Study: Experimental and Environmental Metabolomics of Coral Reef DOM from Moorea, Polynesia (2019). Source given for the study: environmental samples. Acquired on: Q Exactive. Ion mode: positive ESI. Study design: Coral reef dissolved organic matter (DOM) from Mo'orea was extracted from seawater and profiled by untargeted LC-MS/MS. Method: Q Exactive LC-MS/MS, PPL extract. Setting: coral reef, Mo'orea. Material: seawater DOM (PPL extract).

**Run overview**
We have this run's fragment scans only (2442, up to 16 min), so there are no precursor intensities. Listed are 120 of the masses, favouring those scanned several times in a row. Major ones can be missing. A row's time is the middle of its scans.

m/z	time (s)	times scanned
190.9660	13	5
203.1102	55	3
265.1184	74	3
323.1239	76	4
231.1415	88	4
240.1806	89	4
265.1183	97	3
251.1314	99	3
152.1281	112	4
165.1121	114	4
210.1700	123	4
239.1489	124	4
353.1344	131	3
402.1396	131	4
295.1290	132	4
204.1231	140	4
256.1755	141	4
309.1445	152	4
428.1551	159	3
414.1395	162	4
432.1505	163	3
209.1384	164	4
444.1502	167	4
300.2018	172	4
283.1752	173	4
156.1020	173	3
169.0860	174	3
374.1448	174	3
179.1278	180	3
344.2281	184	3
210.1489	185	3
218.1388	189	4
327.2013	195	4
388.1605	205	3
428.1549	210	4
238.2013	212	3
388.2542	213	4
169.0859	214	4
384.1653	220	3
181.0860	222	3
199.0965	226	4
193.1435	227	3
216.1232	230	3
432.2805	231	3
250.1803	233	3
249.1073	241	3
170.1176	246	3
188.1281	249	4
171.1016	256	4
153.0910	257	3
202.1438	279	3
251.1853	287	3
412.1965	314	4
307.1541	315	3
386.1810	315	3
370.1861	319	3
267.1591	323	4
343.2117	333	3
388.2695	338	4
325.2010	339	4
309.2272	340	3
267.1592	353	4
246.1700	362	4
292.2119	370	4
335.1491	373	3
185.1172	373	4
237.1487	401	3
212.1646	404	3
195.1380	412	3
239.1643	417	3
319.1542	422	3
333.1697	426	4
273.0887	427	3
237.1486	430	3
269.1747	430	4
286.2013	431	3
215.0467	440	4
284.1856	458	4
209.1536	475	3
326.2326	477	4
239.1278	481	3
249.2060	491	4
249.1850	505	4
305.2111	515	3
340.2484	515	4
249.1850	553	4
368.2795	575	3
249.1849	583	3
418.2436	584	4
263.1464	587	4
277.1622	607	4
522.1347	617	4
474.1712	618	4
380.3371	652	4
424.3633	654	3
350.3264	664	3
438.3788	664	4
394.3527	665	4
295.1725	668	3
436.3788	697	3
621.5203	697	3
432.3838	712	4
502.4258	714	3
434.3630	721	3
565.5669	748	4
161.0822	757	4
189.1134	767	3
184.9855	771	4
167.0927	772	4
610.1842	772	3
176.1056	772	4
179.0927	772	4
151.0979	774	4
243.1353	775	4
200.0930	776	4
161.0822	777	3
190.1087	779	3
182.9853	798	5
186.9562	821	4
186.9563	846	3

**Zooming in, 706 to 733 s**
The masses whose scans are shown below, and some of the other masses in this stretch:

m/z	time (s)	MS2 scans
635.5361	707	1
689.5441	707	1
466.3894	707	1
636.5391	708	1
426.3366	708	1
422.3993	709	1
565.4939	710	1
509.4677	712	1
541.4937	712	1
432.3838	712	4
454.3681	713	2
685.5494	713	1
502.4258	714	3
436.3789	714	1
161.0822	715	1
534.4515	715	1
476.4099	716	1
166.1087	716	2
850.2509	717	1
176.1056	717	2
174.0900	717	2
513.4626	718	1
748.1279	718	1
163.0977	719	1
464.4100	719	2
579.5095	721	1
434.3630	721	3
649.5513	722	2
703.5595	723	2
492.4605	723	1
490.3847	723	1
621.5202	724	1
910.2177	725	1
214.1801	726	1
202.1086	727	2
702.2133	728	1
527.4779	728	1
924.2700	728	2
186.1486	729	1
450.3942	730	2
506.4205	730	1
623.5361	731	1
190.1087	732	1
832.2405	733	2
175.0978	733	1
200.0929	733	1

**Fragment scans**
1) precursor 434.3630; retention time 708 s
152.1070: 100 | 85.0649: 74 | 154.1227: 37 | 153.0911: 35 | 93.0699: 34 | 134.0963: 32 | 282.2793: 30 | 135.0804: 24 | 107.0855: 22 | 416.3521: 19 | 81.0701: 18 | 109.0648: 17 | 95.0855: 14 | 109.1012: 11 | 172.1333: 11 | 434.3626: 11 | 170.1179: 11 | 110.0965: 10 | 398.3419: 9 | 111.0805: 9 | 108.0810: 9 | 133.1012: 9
Ion C27H48NO3+, likely [M+H]+ of C27H47NO3; structure open. Confidence 0.86.
Annotated peaks: m/z 81.0701 C6H9+; m/z 85.0649 C5H9O+; m/z 93.0699 C7H9+; m/z 95.0855 C7H11+; m/z 107.0855 C8H11+; m/z 108.0810 C7H10N+; m/z 109.0648 C7H9O+; m/z 109.1012 C8H13+; m/z 110.0965 C7H12N+; m/z 111.0805 C7H11O+; m/z 133.1012 C10H13+; m/z 134.0963 C9H12N+; m/z 135.0804 C9H11O+; m/z 152.1070 C9H14NO+; m/z 153.0911 C9H13O2+; m/z 154.1227 C9H16NO+; m/z 170.1179 C9H16NO2+; m/z 172.1333 C9H18NO2+; m/z 282.2793 C18H36NO+; m/z 398.3419 C27H44NO+; m/z 416.3521 C27H46NO2+; m/z 434.3626 C27H48NO3+ (precursor)

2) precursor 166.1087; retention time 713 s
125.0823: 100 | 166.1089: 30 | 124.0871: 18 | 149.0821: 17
Composition C7H12N5+; not identified further. Confidence 1.00.
Annotated peaks: m/z 124.0871 C6H10N3+; m/z 125.0823 C5H9N4+; m/z 149.0821 C7H9N4+; m/z 166.1089 C7H12N5+ (precursor)

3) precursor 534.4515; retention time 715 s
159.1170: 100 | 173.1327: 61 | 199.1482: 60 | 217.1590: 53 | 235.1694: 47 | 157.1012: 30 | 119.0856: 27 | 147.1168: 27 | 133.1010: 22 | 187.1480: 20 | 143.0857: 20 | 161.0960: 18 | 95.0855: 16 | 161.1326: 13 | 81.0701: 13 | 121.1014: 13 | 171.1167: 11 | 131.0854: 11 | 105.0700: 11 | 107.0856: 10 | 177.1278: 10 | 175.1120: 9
Composition C33H60NO4+; not identified further. Confidence 1.00.
Annotated peaks: m/z 81.0701 C6H9+; m/z 95.0855 C7H11+; m/z 105.0700 C8H9+; m/z 107.0856 C8H11+; m/z 119.0856 C9H11+; m/z 121.1014 C9H13+; m/z 131.0854 C10H11+; m/z 133.1010 C10H13+; m/z 143.0857 C11H11+; m/z 147.1168 C11H15+; m/z 157.1012 C12H13+; m/z 159.1170 C12H15+; m/z 161.0960 C11H13O+; m/z 161.1326 C12H17+; m/z 171.1167 C13H15+; m/z 173.1327 C13H17+; m/z 175.1120 C12H15O+; m/z 177.1278 C12H17O+; m/z 187.1480 C14H19+; m/z 199.1482 C15H19+; m/z 217.1590 C15H21O+; m/z 235.1694 C15H23O2+

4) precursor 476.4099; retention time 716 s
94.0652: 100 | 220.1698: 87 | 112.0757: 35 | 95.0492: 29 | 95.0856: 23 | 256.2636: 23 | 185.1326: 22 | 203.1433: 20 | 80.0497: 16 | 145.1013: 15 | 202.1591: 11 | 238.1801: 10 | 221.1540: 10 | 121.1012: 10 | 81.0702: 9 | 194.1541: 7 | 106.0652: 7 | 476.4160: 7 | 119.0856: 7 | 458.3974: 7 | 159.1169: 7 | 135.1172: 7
Composition C30H54NO3+; not identified further. Confidence 0.97.
Annotated peaks: m/z 80.0497 C5H6N+; m/z 81.0702 C6H9+; m/z 94.0652 C6H8N+; m/z 95.0492 C6H7O+; m/z 95.0856 C7H11+; m/z 106.0652 C7H8N+; m/z 112.0757 C6H10NO+; m/z 119.0856 C9H11+; m/z 121.1012 C9H13+; m/z 135.1172 C10H15+; m/z 145.1013 C11H13+; m/z 159.1169 C12H15+; m/z 185.1326 C14H17+; m/z 194.1541 C12H20NO+; m/z 202.1591 C14H20N+; m/z 203.1433 C14H19O+; m/z 220.1698 C14H22NO+; m/z 221.1540 C14H21O2+; m/z 238.1801 C14H24NO2+; m/z 256.2636 C16H34NO+

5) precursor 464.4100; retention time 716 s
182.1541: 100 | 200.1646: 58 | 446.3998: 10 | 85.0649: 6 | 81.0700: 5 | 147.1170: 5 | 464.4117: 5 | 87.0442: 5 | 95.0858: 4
Composition C29H54NO3+; not identified further. Confidence 0.91.
Annotated peaks: m/z 81.0700 C6H9+; m/z 85.0649 C5H9O+; m/z 87.0442 C4H7O2+; m/z 95.0858 C7H11+; m/z 147.1170 C11H15+; m/z 182.1541 C11H20NO+; m/z 200.1646 C11H22NO2+; m/z 446.3998 C29H52NO2+; m/z 464.4117 C29H54NO3+ (precursor)

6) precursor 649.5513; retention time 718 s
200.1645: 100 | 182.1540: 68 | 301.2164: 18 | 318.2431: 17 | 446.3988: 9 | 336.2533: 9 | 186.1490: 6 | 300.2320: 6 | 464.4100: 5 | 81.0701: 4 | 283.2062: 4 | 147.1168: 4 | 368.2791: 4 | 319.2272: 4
Best ion formula, uncertain: C39H73N2O5+. Confidence 0.53.
Annotated peaks: m/z 81.0701 C6H9+; m/z 147.1168 C11H15+; m/z 182.1540 C11H20NO+; m/z 186.1490 C10H20NO2+; m/z 200.1645 C11H22NO2+; m/z 283.2062 C20H27O+; m/z 300.2320 C20H30NO+; m/z 301.2164 C20H29O2+; m/z 318.2431 C20H32NO2+; m/z 319.2272 C20H31O3+; m/z 336.2533 C20H34NO3+; m/z 368.2791 C21H38NO4+; m/z 446.3988 C29H52NO2+; m/z 464.4100 C29H54NO3+

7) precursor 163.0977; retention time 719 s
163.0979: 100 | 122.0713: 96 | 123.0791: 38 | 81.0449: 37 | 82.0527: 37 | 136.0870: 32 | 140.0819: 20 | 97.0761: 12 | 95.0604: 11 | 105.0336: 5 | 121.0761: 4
Composition C8H11N4+; not identified further. Confidence 1.00.
Annotated peaks: m/z 81.0449 C4H5N2+; m/z 95.0604 C5H7N2+; m/z 97.0761 C5H9N2+; m/z 121.0761 C7H9N2+; m/z 122.0713 C6H8N3+; m/z 123.0791 C6H9N3+•; m/z 136.0870 C7H10N3+; m/z 163.0979 C8H11N4+ (precursor)

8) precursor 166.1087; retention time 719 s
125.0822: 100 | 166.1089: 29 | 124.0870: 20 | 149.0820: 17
Composition C7H12N5+; not identified further. Confidence 1.00.
Annotated peaks: m/z 124.0870 C6H10N3+; m/z 125.0822 C5H9N4+; m/z 149.0820 C7H9N4+; m/z 166.1089 C7H12N5+ (precursor)

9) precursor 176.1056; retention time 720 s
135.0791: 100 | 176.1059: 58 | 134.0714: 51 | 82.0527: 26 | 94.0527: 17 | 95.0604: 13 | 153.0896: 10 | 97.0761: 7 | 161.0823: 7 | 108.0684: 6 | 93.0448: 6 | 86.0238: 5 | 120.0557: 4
By mass alone: 161.0823 C8H9N4+, 134.0714 C7H8N3+.

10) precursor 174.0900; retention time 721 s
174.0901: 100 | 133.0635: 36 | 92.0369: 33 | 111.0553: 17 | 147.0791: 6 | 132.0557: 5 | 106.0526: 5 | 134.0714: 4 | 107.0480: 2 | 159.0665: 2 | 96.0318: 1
Mass differences fit HCN to 147.0791. By mass alone: 134.0714 C7H8N3+, 132.0557 C7H6N3+.

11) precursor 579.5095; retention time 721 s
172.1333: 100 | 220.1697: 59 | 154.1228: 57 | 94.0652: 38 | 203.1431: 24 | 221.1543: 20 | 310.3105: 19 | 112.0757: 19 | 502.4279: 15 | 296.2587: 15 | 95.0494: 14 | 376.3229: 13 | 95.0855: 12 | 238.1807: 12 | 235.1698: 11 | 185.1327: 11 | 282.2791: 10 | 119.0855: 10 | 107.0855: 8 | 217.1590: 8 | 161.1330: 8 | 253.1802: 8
Formula candidates: C35H67N2O4+, score 0.71. If C35H67N2O4+: fragment formulas: 310.3105 C20H40NO+, 296.2587 C18H34NO2+, 282.2791 C18H36NO+, 253.1802 C15H25O3+, 238.1807 C14H24NO2+, 235.1698 C15H23O2+, 221.1543 C14H21O2+, 220.1697 C14H22NO+, 217.1590 C15H21O+, 203.1431 C14H19O+, 185.1327 C14H17+, 172.1333 C9H18NO2+, 161.1330 C12H17+, 154.1228 C9H16NO+, 119.0855 C9H11+, 112.0757 C6H10NO+, 107.0855 C8H11+, 95.0855 C7H11+, 95.0494 C6H7O+, 94.0652 C6H8N+.

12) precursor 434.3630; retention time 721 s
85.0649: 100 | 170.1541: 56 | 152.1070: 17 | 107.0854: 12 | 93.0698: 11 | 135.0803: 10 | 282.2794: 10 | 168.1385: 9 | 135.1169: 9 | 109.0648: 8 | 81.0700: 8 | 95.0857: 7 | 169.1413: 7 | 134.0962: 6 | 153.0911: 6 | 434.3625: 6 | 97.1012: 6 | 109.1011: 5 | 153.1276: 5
Composition C27H48NO3+; not identified further. Confidence 0.91.
Annotated peaks: m/z 81.0700 C6H9+; m/z 85.0649 C5H9O+; m/z 93.0698 C7H9+; m/z 95.0857 C7H11+; m/z 97.1012 C7H13+; m/z 107.0854 C8H11+; m/z 109.0648 C7H9O+; m/z 109.1011 C8H13+; m/z 134.0962 C9H12N+; m/z 135.0803 C9H11O+; m/z 135.1169 C10H15+; m/z 152.1070 C9H14NO+; m/z 153.0911 C9H13O2+; m/z 153.1276 C10H17O+; m/z 168.1385 C10H18NO+; m/z 170.1541 C10H20NO+; m/z 282.2794 C18H36NO+; m/z 434.3625 C27H48NO3+ (precursor)

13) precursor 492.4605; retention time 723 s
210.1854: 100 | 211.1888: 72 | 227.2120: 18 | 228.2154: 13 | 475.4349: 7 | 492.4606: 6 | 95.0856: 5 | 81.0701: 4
Best ion formula, uncertain: C31H59N2O2+. The selected precursor is its M+1 isotope peak. Confidence 0.71.

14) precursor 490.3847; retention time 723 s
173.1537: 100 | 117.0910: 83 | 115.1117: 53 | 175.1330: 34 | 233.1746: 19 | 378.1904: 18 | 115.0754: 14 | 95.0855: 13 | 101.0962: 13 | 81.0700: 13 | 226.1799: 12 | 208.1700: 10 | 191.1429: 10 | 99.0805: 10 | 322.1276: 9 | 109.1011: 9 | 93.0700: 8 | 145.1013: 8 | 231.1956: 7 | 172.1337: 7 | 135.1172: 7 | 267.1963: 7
Formula candidates: C25H52N3O6+, score 0.17. By mass alone: 173.1537 C10H21O2+, 172.1337 C9H18NO2+, 145.1013 C11H13+, 135.1172 C10H15+, 117.0910 C6H13O2+, 115.1117 C7H15O+, 115.0754 C6H11O2+, 109.1011 C8H13+, 101.0962 C6H13O+, 99.0805 C6H11O+, 95.0855 C7H11+, 93.0700 C7H9+, 81.0700 C6H9+.

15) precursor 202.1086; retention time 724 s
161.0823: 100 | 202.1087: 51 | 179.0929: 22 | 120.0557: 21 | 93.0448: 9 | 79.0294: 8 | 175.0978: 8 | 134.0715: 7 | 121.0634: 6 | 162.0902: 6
Composition C10H12N5+; not identified further. Confidence 0.99.
Annotated peaks: m/z 79.0294 C4H3N2+; m/z 93.0448 C5H5N2+; m/z 120.0557 C6H6N3+; m/z 134.0715 C7H8N3+; m/z 161.0823 C8H9N4+; m/z 175.0978 C9H11N4+; m/z 202.1087 C10H12N5+ (precursor)

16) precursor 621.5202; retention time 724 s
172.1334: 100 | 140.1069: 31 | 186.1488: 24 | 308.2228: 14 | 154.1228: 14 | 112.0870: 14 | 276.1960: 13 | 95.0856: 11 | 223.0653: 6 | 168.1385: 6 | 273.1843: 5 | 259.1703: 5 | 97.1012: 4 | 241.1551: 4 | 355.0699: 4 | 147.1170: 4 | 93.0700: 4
Formula candidates: C37H69N2O5+, score 0.56. If C37H69N2O5+: fragments: 308.2228 C18H30NO3+, 276.1960 C17H26NO2+, 273.1843 C18H25O2+, 259.1703 C17H23O2+, 241.1551 C12H21N2O3+, 186.1488 C10H20NO2+, 172.1334 C9H18NO2+, 168.1385 C10H18NO+, 154.1228 C9H16NO+, 147.1170 C11H15+, 140.1069 C8H14NO+, 97.1012 C7H13+, 95.0856 C7H11+, 93.0700 C7H9+.

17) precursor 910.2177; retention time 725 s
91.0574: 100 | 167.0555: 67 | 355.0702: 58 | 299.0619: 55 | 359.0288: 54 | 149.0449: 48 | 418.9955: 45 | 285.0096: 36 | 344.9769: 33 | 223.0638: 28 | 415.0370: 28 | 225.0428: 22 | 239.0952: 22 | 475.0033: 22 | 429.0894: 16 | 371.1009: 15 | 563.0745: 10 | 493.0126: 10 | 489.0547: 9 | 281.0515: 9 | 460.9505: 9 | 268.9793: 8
Reads as siloxane background ion. Confidence 0.95.

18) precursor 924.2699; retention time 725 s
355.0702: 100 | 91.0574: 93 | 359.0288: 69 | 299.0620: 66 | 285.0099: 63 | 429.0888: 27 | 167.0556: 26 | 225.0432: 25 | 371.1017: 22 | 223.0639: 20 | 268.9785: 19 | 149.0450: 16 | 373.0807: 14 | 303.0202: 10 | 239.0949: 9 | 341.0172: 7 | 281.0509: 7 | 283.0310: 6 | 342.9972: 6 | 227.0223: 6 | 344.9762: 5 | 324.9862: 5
Reads as siloxane background ion. Confidence 0.95.

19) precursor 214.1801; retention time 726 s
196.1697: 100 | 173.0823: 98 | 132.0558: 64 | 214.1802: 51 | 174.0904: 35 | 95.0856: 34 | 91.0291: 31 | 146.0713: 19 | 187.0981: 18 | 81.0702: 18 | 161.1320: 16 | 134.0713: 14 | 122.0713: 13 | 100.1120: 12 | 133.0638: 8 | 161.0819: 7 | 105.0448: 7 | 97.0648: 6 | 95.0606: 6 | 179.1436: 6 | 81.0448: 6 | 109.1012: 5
Best ion formula, uncertain: C12H24NO2+. This spectrum alone may not be enough to confirm it.

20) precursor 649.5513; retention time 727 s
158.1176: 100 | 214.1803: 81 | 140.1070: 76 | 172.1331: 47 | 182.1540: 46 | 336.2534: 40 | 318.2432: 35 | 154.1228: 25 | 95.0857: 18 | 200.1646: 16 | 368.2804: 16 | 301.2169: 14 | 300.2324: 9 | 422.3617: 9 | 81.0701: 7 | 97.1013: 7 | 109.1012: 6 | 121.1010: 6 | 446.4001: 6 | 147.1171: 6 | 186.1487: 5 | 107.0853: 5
Best ion formula, uncertain: C39H73N2O5+. Confidence 0.78.
Annotated peaks: m/z 81.0701 C6H9+; m/z 95.0857 C7H11+; m/z 97.1013 C7H13+; m/z 107.0853 C8H11+; m/z 109.1012 C8H13+; m/z 121.1010 C9H13+; m/z 140.1070 C8H14NO+; m/z 147.1171 C11H15+; m/z 154.1228 C9H16NO+; m/z 158.1176 C8H16NO2+; m/z 172.1331 C9H18NO2+; m/z 182.1540 C11H20NO+; m/z 186.1487 C10H20NO2+; m/z 200.1646 C11H22NO2+; m/z 214.1803 C12H24NO2+; m/z 300.2324 C20H30NO+; m/z 301.2169 C20H29O2+; m/z 318.2432 C20H32NO2+; m/z 336.2534 C20H34NO3+; m/z 368.2804 C21H38NO4+; m/z 422.3617 C26H48NO3+; m/z 446.4001 C29H52NO2+

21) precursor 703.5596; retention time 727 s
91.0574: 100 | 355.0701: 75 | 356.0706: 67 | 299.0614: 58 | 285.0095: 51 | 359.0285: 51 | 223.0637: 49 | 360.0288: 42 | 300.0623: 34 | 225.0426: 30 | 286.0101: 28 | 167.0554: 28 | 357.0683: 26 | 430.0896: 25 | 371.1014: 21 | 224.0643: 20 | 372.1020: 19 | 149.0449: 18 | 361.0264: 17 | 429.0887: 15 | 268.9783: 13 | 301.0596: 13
By mass alone: 149.0449 C5H9O5+.

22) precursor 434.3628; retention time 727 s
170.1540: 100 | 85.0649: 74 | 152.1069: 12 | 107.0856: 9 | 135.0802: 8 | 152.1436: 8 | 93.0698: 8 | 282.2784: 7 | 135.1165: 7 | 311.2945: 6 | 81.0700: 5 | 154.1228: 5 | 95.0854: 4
Composition C27H48NO3+; not identified further. Confidence 0.91.
Annotated peaks: m/z 81.0700 C6H9+; m/z 85.0649 C5H9O+; m/z 93.0698 C7H9+; m/z 95.0854 C7H11+; m/z 107.0856 C8H11+; m/z 135.0802 C9H11O+; m/z 135.1165 C10H15+; m/z 152.1069 C9H14NO+; m/z 152.1436 C10H18N+; m/z 154.1228 C9H16NO+; m/z 170.1540 C10H20NO+; m/z 282.2784 C18H36NO+; m/z 311.2945 C20H39O2+

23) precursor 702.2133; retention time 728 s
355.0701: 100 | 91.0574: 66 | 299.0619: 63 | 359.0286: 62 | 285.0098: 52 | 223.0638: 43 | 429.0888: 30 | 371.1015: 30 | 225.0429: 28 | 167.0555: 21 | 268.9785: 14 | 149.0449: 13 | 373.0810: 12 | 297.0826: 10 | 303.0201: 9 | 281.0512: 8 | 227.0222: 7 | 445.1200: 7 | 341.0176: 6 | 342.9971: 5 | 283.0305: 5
Reads as siloxane background ion. Confidence 0.95.

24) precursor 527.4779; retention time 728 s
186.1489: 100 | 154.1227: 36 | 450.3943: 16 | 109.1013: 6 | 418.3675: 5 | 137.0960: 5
Best ion formula, uncertain: C31H63N2O4+. Confidence 0.51.
Annotated peaks: m/z 109.1013 C8H13+; m/z 137.0960 C9H13O+; m/z 154.1227 C9H16NO+; m/z 186.1489 C10H20NO2+; m/z 450.3943 C28H52NO3+

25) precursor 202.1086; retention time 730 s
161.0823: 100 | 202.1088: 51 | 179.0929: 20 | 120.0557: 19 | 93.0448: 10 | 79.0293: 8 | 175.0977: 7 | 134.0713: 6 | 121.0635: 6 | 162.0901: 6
Composition C10H12N5+; not identified further. Confidence 0.99.
Annotated peaks: m/z 79.0293 C4H3N2+; m/z 93.0448 C5H5N2+; m/z 120.0557 C6H6N3+; m/z 134.0713 C7H8N3+; m/z 161.0823 C8H9N4+; m/z 175.0977 C9H11N4+; m/z 202.1088 C10H12N5+ (precursor)

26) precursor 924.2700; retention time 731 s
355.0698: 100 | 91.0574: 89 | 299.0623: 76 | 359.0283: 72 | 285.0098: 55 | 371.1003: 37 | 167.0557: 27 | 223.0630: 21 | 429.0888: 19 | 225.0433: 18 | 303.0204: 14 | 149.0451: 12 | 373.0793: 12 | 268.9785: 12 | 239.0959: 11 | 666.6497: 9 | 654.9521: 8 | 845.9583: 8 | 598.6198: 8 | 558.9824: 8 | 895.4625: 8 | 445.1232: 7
Reads as siloxane background ion. Confidence 0.95.

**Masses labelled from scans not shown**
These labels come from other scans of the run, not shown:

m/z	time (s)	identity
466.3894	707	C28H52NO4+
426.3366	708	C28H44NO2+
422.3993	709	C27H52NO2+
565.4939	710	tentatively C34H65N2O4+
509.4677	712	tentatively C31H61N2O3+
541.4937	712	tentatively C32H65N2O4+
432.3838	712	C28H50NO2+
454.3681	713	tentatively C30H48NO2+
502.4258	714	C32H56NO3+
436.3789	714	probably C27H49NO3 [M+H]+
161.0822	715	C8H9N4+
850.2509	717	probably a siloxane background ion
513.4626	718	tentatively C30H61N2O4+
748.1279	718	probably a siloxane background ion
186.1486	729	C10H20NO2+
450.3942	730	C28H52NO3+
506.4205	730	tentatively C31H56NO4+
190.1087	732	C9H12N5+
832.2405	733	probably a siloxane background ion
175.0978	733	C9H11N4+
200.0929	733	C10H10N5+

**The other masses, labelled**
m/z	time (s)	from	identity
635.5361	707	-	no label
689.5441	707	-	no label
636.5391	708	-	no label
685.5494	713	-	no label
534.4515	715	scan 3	C33H60NO4+
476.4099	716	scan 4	C30H54NO3+
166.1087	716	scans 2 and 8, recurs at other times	C7H12N5+ (perhaps background, or a peak's tail)
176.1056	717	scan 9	no label
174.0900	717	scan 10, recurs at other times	no label (perhaps background, or a peak's tail)
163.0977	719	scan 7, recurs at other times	C8H11N4+ (perhaps background, or a peak's tail)
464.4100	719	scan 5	C29H54NO3+
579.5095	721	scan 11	no label
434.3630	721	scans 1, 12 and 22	probably C27H47NO3 [M+H]+
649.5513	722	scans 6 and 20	tentatively C39H73N2O5+
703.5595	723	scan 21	no label
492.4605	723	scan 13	perhaps an isotope peak of C31H59N2O2+
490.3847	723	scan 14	no label
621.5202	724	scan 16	no label
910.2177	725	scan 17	probably a siloxane background ion
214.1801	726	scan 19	tentatively C12H24NO2+
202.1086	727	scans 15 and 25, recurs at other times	C10H12N5+ (perhaps background, or a peak's tail)
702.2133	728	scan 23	probably a siloxane background ion
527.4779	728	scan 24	tentatively C31H63N2O4+
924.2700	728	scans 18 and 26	probably a siloxane background ion
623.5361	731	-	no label